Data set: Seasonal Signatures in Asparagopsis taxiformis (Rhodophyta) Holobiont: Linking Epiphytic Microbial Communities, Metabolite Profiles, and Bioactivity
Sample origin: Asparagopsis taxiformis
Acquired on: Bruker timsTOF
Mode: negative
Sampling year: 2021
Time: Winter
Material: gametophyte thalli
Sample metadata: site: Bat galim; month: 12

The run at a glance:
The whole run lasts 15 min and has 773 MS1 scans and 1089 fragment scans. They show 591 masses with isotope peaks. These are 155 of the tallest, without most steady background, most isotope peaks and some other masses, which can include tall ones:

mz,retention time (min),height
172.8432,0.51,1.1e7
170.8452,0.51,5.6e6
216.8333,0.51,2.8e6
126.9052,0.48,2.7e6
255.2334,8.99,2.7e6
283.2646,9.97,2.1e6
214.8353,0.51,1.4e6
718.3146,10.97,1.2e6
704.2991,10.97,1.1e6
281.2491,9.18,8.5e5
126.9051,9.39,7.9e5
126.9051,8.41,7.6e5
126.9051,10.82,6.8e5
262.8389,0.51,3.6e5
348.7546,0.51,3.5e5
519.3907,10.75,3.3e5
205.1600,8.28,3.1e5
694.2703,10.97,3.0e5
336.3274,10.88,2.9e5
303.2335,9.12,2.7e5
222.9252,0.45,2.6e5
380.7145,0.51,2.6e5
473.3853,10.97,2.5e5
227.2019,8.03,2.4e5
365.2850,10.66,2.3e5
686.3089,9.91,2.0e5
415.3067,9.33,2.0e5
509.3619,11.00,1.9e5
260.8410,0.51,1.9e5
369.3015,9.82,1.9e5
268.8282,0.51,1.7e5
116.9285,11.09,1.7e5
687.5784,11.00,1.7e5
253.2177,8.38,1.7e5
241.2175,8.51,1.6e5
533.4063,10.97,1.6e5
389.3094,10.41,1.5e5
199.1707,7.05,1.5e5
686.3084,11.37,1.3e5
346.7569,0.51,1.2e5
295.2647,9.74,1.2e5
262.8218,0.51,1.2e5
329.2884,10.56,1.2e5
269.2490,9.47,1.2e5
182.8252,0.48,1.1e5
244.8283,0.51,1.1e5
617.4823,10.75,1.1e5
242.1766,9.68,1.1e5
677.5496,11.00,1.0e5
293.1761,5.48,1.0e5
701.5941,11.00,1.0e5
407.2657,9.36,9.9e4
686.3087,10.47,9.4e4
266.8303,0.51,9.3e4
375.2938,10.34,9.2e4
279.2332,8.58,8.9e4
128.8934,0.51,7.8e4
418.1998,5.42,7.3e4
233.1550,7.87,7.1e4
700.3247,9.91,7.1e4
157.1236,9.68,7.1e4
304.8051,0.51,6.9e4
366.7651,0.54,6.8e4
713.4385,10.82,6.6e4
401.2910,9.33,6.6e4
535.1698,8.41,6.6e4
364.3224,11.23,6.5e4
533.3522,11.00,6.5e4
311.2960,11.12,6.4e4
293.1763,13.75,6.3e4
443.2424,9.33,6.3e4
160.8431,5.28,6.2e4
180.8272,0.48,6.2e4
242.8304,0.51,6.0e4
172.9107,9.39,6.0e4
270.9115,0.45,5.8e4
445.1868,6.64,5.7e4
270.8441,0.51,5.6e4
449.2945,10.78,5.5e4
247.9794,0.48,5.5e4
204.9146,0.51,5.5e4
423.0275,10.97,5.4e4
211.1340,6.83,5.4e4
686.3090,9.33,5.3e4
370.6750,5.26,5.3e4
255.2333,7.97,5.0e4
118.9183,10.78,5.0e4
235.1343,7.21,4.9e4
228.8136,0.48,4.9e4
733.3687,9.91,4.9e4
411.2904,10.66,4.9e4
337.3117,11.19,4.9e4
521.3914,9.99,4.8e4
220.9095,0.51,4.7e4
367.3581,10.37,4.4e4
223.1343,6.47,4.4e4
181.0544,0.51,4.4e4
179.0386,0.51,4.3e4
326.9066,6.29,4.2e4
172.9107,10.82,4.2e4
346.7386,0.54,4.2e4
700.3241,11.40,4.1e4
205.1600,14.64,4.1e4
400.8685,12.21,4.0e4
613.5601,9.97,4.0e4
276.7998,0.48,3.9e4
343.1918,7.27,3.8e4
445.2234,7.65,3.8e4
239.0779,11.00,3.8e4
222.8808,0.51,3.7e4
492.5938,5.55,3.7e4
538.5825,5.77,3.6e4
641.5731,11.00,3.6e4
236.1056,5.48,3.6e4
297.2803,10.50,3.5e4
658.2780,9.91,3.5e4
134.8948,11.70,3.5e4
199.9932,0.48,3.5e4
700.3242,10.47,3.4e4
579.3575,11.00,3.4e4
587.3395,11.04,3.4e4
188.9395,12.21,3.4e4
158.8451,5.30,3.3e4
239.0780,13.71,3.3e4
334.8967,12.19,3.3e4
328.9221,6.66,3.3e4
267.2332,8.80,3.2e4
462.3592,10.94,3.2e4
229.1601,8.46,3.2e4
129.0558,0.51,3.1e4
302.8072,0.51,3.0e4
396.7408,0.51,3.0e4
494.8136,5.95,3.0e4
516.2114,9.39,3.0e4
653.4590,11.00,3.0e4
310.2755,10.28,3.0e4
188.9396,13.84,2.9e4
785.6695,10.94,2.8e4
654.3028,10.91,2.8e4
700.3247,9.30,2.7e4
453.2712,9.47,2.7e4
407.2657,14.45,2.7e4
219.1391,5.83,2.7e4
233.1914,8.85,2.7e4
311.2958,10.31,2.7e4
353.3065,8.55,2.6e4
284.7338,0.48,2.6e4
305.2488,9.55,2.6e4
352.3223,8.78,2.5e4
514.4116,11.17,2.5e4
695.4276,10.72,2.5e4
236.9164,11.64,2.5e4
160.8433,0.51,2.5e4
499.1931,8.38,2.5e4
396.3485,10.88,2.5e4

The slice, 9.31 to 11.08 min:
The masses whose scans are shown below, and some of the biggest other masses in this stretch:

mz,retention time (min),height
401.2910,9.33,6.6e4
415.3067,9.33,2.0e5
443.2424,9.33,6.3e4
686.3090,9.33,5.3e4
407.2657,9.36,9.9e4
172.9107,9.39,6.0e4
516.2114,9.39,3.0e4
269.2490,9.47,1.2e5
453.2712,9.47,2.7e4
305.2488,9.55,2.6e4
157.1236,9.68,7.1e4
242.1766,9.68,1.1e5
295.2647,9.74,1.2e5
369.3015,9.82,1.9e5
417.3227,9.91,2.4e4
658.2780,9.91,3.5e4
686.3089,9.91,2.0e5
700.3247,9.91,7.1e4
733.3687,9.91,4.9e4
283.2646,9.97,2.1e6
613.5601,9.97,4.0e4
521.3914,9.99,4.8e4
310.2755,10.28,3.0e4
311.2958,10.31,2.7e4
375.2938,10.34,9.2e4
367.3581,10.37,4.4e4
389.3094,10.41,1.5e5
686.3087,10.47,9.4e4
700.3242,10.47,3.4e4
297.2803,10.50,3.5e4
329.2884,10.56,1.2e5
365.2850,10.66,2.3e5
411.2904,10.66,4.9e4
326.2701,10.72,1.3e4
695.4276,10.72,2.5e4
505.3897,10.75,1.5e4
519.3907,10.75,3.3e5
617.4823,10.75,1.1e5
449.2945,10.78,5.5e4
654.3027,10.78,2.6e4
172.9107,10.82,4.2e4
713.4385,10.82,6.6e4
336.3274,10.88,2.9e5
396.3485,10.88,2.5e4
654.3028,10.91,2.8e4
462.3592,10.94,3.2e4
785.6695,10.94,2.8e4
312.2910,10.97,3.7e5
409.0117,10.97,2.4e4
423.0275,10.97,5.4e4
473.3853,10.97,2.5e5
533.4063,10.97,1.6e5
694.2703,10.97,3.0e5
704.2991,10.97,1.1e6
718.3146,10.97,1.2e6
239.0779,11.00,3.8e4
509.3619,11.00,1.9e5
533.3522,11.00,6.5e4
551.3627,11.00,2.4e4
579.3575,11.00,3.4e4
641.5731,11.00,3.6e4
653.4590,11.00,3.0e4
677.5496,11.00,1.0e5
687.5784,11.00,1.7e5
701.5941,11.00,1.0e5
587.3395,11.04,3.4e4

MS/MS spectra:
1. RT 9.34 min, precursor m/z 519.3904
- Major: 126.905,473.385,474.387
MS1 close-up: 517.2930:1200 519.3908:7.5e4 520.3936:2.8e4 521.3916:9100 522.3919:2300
Ion formula probably C28H55O8-. Some main peaks are unassigned, so the spectrum may be mixed.

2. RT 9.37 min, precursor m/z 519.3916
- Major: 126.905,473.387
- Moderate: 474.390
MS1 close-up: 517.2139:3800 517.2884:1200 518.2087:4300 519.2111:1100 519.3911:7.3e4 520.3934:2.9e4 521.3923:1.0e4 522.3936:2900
Ion formula probably C28H55O8-. Some main peaks are unassigned, so the spectrum may be mixed.

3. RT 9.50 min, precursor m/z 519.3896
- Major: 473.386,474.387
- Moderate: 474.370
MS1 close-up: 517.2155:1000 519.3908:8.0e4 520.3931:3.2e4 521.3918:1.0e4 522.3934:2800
The ion is C28H55O8-. A better scan would help confirm this.
Annotated peaks: 473.386: C27H53O6- (CH2O2 lost)

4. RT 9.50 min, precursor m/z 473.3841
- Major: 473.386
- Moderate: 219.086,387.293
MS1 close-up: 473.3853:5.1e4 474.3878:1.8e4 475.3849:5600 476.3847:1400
Ion formula probably C27H53O6-. This ion alone may not settle the call.

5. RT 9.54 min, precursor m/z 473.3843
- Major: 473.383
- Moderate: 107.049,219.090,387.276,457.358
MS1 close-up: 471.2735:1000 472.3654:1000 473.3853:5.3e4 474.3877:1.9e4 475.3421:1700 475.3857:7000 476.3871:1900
Ion formula probably C27H53O6-. This ion alone may not settle the call.
Annotated peaks: 473.383: C27H53O6- (precursor) | 387.276: C21H39O6- (C6H14 lost) | 107.049: C7H7O-

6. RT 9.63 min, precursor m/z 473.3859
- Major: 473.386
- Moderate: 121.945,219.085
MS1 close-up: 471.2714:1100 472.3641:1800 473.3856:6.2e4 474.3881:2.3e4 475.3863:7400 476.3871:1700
Ion formula probably C27H53O6-. This ion alone may not settle the call.

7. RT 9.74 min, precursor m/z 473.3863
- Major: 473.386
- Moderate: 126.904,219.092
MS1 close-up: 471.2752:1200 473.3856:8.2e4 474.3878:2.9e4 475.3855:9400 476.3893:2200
Ion formula probably C27H53O6-. This ion alone may not settle the call.

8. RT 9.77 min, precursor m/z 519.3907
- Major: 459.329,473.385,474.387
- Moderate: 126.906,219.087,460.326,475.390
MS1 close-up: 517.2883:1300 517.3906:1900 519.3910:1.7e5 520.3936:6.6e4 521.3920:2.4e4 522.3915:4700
Ion formula probably C28H55O8-. A better scan would help confirm this.

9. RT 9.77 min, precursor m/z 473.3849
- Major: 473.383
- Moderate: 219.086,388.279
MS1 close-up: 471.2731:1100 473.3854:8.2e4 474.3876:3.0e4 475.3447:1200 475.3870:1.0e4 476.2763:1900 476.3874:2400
Ion formula probably C27H53O6-. This ion alone may not settle the call.

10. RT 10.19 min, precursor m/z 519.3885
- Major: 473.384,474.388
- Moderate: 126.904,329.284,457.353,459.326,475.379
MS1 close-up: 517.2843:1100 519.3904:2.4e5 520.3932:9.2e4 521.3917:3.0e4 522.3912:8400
The ion is C28H55O8-. A better scan would help confirm this.
Annotated peaks: 473.384: C27H53O6- (CH2O2 lost) | 457.353: C26H49O6- (C2H6O2 lost)

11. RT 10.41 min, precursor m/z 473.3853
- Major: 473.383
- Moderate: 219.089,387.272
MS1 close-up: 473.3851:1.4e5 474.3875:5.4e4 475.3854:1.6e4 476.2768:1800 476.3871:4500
Ion formula probably C27H53O6-. A better scan would help confirm this.

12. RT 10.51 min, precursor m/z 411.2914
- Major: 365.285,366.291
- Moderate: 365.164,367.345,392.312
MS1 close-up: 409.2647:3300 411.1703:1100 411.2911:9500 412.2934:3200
The ion is C27H39O3-.
Annotated peaks: 365.285: C26H37O- (CH2O2 lost)

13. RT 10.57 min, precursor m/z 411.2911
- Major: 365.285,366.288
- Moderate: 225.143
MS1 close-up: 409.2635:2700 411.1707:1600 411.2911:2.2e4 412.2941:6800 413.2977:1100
The ion is C27H39O3-. Likely class: Steroids and steroid derivatives.
Annotated peaks: 365.285: C26H37O- (CH2O2 lost)

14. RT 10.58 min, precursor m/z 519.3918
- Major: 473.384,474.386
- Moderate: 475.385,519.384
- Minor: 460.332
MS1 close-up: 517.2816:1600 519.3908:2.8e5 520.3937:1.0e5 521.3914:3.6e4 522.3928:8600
The ion is C28H55O8-. A better scan would help confirm this.
Annotated peaks: 473.384: C27H53O6- (CH2O2 lost)

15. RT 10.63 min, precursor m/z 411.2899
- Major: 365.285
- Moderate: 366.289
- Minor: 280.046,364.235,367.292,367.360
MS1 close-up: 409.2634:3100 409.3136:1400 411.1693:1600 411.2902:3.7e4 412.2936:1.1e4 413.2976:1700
The ion is C27H39O3-. A better scan would help confirm this.
Annotated peaks: 365.285: C26H37O- (CH2O2 lost)

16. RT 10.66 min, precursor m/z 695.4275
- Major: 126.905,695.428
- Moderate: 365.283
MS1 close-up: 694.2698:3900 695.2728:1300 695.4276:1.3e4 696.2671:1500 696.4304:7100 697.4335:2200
Ion formula probably C40H59N2O8-. A better scan would help confirm this.

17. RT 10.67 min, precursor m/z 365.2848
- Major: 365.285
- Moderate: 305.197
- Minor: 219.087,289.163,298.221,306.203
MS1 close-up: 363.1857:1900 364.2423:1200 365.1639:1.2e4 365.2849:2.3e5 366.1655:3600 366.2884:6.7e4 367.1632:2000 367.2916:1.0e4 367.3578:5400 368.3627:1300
Ion formula probably C26H37O-. This ion alone may not settle the call.

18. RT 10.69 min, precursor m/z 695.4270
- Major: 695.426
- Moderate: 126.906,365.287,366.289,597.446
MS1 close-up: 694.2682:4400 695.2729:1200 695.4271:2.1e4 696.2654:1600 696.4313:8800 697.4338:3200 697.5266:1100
Ion formula probably C40H59N2O8-. A better scan would help confirm this.

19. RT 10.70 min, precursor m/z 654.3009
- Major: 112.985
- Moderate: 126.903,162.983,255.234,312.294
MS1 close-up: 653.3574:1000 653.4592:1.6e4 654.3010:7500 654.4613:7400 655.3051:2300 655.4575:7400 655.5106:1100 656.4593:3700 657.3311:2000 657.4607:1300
Candidate ion formulas, none certain: C36H43F3N3O3S-, score 0.25.

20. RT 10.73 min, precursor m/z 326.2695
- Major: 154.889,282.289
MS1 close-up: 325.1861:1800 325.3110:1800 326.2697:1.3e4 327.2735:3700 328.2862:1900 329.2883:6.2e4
The ion is C19H36NO3-. A better scan would help confirm this. Some main peaks are unassigned, so the spectrum may be mixed.

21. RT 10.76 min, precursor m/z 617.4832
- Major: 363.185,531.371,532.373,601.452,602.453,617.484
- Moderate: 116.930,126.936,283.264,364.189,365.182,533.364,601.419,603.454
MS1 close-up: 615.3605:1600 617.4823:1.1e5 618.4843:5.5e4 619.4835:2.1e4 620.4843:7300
Candidate ion formulas, none certain: C35H69O6S-, score 0.08.

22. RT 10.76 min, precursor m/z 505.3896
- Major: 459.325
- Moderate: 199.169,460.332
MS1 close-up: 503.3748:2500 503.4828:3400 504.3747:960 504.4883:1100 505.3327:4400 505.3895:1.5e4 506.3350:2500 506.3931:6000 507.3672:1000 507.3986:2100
Ion formula probably C31H53O5-. Some main peaks are unassigned, so the spectrum may be mixed.

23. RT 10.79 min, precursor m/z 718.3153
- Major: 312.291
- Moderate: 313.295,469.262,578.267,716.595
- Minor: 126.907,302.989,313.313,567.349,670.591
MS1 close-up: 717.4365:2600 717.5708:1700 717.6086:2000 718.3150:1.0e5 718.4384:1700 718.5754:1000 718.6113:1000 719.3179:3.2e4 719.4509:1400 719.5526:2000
Ion C37H42F2N7O6-; neutral C37H43F2N7O6, RDBE 19; structure open.

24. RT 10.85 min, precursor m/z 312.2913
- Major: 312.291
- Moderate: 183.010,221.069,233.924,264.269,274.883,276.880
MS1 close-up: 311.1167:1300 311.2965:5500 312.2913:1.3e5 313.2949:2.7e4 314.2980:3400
The ion is C19H38NO2-. A better scan would help confirm this.

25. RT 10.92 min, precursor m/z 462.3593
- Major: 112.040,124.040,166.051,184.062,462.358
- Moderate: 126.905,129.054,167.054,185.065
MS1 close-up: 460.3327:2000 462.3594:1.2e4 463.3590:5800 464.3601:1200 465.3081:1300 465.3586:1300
Ion formula probably C28H48NO4-.
Annotated peaks: 462.358: C28H48NO4- (precursor) | 184.062: C8H10NO4- | 166.051: C8H8NO3- | 124.040: C6H6NO2- | 112.040: C5H6NO2-

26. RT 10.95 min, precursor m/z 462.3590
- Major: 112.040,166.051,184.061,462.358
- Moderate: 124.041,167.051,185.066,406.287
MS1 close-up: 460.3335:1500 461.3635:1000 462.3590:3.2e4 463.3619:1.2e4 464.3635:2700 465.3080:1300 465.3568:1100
Ion formula probably C28H48NO4-.
Annotated peaks: 462.358: C28H48NO4- (precursor) | 184.061: C8H10NO4- | 166.051: C8H8NO3- | 124.041: C6H6NO2- | 112.040: C5H6NO2-

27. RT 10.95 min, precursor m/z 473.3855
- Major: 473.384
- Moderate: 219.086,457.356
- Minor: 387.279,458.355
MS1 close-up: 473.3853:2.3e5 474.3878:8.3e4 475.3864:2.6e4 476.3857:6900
Ion formula probably C27H53O6-. This ion alone may not settle the call.

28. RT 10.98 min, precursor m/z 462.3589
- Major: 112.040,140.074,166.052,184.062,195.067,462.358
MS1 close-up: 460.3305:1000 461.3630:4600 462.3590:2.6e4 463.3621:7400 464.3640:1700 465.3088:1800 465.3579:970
Ion formula probably C28H48NO4-.
Annotated peaks: 462.358: C28H48NO4- (precursor) | 195.067: C10H11O4- | 184.062: C8H10NO4- | 112.040: C5H6NO2-

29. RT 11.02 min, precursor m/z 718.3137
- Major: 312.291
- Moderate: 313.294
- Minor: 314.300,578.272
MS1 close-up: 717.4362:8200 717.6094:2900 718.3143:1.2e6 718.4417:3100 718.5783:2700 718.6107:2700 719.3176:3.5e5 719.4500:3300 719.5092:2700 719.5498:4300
Candidate ion formulas, none certain: C40H46F2N3O5S-, score 0.20.

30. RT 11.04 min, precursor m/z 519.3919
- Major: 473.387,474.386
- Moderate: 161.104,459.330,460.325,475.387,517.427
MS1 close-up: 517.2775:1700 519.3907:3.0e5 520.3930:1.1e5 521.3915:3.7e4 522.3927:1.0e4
Ion formula probably C28H55O8-. A better scan would help confirm this.
Annotated peaks: 473.387: C27H53O6- (CH2O2 lost)

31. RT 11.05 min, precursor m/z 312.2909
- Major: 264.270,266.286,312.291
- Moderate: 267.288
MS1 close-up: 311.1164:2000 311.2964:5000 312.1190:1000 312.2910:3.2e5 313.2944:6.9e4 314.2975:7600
The ion is C19H38NO2-.
Annotated peaks: 312.291: C19H38NO2- (precursor) | 266.286: C18H36N- (CH2O2 lost) | 264.270: C18H34N- (CH4O2 lost)

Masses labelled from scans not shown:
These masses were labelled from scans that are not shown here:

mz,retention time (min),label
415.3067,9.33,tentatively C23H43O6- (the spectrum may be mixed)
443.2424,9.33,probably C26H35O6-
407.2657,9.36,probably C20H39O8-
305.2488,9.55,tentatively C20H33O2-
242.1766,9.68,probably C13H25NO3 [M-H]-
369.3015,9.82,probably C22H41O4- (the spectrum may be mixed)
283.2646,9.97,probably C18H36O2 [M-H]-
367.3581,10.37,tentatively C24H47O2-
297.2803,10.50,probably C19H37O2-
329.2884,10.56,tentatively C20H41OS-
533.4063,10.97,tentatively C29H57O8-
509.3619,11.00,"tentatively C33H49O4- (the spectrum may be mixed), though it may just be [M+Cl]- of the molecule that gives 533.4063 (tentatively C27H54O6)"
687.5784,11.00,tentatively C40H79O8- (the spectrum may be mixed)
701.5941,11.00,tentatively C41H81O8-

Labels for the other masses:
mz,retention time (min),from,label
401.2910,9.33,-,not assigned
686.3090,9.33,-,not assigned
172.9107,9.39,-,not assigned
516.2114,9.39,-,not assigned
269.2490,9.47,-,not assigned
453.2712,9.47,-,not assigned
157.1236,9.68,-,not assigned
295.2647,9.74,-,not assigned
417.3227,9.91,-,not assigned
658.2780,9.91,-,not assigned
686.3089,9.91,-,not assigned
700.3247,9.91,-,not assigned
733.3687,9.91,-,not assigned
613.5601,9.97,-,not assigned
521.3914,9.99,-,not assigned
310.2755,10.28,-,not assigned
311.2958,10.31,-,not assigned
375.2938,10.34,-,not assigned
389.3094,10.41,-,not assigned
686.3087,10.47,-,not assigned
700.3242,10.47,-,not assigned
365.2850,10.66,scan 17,tentatively C26H37O-
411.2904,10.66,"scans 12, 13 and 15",C27H39O3-
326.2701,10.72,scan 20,probably C19H36NO3- (the spectrum may be mixed)
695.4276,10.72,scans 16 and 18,tentatively C40H59N2O8-
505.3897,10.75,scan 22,tentatively C31H53O5- (the spectrum may be mixed)
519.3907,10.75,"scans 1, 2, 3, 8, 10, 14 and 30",tentatively C28H55O8- (the spectrum may be mixed)
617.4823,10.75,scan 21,not assigned
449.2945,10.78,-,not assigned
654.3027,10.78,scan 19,not assigned
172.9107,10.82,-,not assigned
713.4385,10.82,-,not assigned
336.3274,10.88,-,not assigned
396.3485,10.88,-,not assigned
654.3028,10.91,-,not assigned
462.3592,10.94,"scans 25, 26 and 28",tentatively C28H48NO4-
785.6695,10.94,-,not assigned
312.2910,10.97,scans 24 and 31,probably C19H38NO2-
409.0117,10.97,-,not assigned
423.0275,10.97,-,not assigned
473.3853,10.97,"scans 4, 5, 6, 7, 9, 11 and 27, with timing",probably [M-H]- of the molecule that gives 533.4063 (tentatively C27H54O6)
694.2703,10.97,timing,probably [M+Cl]- of the molecule that gives 718.3146 (C35H39F2N7O4)
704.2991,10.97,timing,probably [M+HCOO]- of the molecule that gives 718.3146 (C35H39F2N7O4)
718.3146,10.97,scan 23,"C37H42F2N7O6-, which with 704.2991 and 694.2703 fits [M+CH3COO]- of C35H39F2N7O4"
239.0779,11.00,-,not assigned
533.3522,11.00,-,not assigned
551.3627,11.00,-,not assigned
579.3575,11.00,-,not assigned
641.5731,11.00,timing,probably [M-H]- of the molecule that gives 687.5784 (tentatively C39H78O6)
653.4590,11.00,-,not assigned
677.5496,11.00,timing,probably [M+Cl]- of the molecule that gives 687.5784 (tentatively C39H78O6)
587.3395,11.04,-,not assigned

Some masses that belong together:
- At 10.97 min, 3 masses probably come from one molecule, C35H39F2N7O4: 718.3146 [M+CH3COO]-, 704.2991 [M+HCOO]- and 694.2703 [M+Cl]-.
- At 10.97 min, 2 masses probably come from one molecule, C27H54O6: 533.4063 [M+CH3COO]- and 473.3853 [M-H]-.
- At 11.00 min, 3 masses probably come from one molecule, C39H78O6: 687.5784 [M+HCOO]-, 641.5731 [M-H]- and 677.5496 [M+Cl]-.